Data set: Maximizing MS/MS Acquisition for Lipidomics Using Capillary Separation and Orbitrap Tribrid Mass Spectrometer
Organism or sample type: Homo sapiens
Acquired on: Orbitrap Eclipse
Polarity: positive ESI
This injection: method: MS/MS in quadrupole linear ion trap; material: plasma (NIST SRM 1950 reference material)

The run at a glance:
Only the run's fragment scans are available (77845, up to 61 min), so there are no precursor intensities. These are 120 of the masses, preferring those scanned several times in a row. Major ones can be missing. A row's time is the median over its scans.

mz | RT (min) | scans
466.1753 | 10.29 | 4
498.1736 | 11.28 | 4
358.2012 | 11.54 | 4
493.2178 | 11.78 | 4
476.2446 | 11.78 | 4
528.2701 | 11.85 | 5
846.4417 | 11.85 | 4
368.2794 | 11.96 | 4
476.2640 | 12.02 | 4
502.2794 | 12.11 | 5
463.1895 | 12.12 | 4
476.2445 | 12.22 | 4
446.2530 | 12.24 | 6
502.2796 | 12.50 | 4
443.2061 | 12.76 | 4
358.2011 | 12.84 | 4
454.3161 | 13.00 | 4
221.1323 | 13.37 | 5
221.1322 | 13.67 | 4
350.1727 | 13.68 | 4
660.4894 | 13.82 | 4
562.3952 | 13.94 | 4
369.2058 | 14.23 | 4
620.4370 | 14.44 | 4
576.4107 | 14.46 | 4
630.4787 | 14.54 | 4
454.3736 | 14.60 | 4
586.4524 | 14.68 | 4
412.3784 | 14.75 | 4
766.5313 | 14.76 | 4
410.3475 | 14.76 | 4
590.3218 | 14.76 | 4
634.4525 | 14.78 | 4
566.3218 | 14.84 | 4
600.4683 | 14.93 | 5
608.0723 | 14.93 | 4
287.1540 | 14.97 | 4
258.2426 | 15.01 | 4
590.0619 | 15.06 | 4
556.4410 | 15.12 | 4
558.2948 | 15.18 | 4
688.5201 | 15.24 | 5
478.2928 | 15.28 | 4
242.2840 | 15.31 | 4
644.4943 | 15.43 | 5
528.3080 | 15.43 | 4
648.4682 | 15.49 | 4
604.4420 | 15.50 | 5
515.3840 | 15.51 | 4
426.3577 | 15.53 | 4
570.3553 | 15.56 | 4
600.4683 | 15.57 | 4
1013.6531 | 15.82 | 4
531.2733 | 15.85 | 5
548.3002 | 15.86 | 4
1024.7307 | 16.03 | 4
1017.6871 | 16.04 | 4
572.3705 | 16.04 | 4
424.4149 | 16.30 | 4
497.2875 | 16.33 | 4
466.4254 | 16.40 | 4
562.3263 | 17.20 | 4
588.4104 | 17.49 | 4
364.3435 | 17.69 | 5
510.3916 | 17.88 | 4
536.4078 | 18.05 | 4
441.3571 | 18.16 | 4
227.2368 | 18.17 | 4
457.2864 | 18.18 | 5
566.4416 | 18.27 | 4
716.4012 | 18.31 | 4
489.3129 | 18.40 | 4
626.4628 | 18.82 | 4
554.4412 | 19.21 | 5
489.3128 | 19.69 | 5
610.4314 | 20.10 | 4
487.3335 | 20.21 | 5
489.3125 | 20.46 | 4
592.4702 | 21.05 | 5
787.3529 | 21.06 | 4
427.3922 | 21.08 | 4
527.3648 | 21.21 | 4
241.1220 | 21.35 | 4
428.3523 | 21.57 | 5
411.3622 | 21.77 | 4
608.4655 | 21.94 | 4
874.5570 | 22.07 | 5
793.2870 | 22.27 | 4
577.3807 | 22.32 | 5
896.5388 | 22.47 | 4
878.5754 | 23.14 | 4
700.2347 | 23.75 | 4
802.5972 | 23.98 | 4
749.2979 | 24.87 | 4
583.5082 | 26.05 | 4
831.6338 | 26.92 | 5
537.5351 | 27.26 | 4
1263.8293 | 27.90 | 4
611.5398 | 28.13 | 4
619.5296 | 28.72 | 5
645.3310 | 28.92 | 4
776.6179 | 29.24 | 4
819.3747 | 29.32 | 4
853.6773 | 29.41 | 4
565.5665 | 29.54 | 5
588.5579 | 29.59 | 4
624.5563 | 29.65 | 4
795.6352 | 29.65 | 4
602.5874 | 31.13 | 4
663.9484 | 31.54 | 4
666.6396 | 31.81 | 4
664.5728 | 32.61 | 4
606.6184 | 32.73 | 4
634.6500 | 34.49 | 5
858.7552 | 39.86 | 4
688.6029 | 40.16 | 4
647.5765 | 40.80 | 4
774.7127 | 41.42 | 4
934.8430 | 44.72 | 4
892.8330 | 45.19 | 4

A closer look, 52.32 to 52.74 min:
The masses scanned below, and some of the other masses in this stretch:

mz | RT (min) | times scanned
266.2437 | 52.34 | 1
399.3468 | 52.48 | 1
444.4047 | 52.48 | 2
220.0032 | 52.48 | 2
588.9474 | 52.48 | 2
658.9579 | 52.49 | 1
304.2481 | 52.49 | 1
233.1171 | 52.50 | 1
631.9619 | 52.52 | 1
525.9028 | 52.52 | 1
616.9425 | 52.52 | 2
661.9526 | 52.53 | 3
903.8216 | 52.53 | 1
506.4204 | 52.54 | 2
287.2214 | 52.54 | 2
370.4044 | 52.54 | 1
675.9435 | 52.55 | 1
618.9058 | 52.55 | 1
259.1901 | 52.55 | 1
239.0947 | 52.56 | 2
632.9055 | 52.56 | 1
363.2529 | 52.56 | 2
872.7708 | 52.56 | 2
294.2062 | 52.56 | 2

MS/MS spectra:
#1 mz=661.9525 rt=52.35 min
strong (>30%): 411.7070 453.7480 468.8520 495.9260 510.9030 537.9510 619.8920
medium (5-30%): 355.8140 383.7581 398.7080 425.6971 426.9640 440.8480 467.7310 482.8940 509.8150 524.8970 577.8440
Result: Reads as inorganic or metal-containing ion.

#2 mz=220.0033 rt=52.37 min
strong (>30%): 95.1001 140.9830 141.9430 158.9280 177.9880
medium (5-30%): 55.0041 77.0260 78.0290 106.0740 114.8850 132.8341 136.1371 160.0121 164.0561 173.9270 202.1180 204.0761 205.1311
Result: Unknown.

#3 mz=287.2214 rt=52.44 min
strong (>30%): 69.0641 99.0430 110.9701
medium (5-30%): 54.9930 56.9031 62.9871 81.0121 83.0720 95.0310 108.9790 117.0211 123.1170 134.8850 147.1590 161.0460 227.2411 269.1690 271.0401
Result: Ion formula probably C16H31O4+. Some main peaks are unassigned, so the spectrum may be mixed.

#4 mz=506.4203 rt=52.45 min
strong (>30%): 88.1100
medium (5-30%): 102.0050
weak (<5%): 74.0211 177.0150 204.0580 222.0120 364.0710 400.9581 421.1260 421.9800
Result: Ion formula probably C31H56NO4+. Some main peaks are unassigned, so the spectrum may be mixed.

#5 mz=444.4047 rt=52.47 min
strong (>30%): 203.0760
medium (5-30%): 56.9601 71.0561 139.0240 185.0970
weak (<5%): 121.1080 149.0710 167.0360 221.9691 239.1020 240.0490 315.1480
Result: The ion is C26H54NO4+. This scan alone may not settle the call. Some main peaks are unassigned, so the spectrum may be mixed.

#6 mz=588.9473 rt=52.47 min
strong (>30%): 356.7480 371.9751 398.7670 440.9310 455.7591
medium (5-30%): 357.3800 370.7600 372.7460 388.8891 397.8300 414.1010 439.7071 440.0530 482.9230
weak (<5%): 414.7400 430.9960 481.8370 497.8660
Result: Reads as inorganic or metal-containing ion.

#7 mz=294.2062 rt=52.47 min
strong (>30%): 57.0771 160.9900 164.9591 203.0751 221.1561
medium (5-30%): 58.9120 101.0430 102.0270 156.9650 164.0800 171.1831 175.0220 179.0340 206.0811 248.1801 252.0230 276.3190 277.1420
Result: Ion formula probably C17H28NO3+. Some main peaks are unassigned, so the spectrum may be mixed.

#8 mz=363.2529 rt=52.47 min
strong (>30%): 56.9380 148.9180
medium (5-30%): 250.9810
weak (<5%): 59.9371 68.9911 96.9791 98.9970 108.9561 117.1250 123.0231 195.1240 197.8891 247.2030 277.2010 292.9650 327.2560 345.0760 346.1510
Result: Ion formula probably C22H35O4+. Some main peaks are unassigned, so the spectrum may be mixed.

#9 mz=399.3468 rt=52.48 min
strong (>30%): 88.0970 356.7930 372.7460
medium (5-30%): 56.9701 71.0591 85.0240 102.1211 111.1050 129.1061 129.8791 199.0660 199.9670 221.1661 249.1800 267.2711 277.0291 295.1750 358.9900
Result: Ion formula probably C24H47O4+. Some main peaks are unassigned, so the spectrum may be mixed.

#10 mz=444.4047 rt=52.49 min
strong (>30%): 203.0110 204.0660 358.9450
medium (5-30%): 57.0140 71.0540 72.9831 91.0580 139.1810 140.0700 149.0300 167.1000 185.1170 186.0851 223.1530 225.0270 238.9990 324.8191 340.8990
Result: Ion formula probably C26H54NO4+. Some main peaks are unassigned, so the spectrum may be mixed.

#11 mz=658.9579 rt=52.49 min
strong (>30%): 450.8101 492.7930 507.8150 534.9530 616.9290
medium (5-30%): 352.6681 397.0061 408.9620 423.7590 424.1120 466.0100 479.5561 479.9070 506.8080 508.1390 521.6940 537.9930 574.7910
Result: Reads as inorganic or metal-containing ion.

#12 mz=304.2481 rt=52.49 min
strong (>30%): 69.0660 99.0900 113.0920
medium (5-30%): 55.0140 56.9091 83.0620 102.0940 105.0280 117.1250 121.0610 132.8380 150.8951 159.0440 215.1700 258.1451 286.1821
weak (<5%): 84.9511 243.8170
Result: Ion formula probably C16H34NO4+. This ion alone may not settle the call. Some main peaks are unassigned, so the spectrum may be mixed.

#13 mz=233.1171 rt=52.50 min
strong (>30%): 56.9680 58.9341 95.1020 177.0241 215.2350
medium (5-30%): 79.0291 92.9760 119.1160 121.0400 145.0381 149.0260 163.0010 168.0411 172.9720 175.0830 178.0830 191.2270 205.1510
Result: No annotation.

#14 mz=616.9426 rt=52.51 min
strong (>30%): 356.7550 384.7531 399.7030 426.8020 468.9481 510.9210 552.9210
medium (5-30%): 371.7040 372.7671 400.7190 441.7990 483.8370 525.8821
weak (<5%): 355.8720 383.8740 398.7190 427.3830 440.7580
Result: Reads as inorganic or metal-containing ion.

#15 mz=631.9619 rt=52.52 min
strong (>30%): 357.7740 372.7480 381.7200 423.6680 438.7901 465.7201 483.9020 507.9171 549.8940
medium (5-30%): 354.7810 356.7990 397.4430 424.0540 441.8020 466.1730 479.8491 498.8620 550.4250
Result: Reads as inorganic or metal-containing ion.

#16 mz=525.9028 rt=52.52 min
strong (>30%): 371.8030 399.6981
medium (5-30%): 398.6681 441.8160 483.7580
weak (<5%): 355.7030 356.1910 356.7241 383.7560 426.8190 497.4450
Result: Reads as inorganic or metal-containing ion.

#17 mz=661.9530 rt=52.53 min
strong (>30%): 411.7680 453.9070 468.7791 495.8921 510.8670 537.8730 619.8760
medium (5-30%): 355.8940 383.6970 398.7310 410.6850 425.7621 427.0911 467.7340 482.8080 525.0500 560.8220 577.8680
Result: Reads as inorganic or metal-containing ion.

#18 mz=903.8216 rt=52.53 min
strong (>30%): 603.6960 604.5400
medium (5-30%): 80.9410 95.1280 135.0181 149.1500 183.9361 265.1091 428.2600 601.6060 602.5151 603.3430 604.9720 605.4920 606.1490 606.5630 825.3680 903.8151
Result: Ion formula probably C57H108NO6+. What was isolated is the M+1 isotope of that ion.

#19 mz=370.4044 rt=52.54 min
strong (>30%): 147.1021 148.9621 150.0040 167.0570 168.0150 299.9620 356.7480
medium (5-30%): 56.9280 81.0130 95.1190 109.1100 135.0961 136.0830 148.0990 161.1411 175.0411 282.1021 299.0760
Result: No confident match or formula.

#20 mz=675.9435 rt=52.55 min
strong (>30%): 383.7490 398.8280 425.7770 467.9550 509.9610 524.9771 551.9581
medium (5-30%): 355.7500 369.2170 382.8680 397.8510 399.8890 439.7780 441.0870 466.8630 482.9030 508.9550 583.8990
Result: Reads as inorganic or metal-containing ion.

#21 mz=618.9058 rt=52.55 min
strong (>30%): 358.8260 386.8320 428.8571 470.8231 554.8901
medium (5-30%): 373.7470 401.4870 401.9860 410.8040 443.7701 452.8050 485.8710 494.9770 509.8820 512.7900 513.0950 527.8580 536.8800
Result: Reads as inorganic or metal-containing ion.

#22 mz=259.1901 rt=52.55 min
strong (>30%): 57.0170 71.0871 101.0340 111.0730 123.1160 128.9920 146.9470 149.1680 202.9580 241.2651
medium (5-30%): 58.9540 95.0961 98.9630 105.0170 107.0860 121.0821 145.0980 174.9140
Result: Ion formula probably C14H27O4+. Some main peaks are unassigned, so the spectrum may be mixed.

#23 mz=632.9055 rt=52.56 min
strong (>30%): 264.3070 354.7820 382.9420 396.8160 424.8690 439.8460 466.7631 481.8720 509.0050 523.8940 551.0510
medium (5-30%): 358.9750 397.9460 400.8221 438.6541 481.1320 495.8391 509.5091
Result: Reads as inorganic or metal-containing ion.

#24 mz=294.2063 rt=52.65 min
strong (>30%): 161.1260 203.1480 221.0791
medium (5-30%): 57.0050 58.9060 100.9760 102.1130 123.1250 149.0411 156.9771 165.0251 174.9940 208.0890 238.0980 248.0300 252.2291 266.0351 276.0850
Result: Ion formula probably C17H28NO3+. Some main peaks are unassigned, so the spectrum may be mixed.

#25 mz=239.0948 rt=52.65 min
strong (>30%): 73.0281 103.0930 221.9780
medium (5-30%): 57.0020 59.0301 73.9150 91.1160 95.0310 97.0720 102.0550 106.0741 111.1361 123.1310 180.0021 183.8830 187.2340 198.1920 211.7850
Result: Precursor loses C6H12O6 to 59.0301.

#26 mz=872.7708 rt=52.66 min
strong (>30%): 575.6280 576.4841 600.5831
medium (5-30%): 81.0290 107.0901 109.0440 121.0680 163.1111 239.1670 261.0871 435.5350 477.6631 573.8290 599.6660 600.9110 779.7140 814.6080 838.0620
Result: Ion formula probably C55H102NO6+.

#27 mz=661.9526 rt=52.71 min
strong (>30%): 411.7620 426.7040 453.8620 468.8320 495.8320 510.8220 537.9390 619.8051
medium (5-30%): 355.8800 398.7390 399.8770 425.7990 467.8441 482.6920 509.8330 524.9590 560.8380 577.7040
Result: Reads as inorganic or metal-containing ion.

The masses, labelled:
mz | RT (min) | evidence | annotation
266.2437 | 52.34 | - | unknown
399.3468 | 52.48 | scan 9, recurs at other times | tentatively C24H47O4+ (the spectrum may be mixed) (perhaps background, or a peak's tail)
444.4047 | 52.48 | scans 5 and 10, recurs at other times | probably C26H54NO4+ (the spectrum may be mixed) (perhaps background, or a peak's tail)
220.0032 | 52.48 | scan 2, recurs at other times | unknown (perhaps background, or a peak's tail)
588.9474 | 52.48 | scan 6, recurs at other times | probably an inorganic or metal-containing ion (perhaps background, or a peak's tail)
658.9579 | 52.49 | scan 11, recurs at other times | probably an inorganic or metal-containing ion (perhaps background, or a peak's tail)
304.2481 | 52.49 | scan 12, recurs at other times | tentatively C16H34NO4+ (the spectrum may be mixed) (perhaps background, or a peak's tail)
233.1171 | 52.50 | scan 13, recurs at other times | unknown (perhaps background, or a peak's tail)
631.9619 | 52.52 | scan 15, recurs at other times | probably an inorganic or metal-containing ion (perhaps background, or a peak's tail)
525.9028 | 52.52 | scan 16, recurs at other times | probably an inorganic or metal-containing ion (perhaps background, or a peak's tail)
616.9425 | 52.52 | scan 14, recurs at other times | probably an inorganic or metal-containing ion (perhaps background, or a peak's tail)
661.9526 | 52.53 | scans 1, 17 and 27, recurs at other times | probably an inorganic or metal-containing ion (perhaps background, or a peak's tail)
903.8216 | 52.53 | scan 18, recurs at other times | perhaps an isotope peak of C57H108NO6+ (perhaps background, or a peak's tail)
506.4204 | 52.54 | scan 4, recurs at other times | tentatively C31H56NO4+ (the spectrum may be mixed) (perhaps background, or a peak's tail)
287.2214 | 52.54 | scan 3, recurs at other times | tentatively C16H31O4+ (the spectrum may be mixed) (perhaps background, or a peak's tail)
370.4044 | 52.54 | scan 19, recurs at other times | unknown (perhaps background, or a peak's tail)
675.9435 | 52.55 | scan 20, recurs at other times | probably an inorganic or metal-containing ion (perhaps background, or a peak's tail)
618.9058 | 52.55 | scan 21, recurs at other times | probably an inorganic or metal-containing ion (perhaps background, or a peak's tail)
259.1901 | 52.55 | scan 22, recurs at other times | tentatively C14H27O4+ (the spectrum may be mixed) (perhaps background, or a peak's tail)
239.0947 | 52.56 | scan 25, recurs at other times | unknown (perhaps background, or a peak's tail)
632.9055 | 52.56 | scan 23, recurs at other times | probably an inorganic or metal-containing ion (perhaps background, or a peak's tail)
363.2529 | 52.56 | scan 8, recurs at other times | tentatively C22H35O4+ (the spectrum may be mixed) (perhaps background, or a peak's tail)
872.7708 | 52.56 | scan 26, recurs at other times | tentatively C55H102NO6+ (perhaps background, or a peak's tail)
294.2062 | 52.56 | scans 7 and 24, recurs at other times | tentatively C17H28NO3+ (the spectrum may be mixed) (perhaps background, or a peak's tail)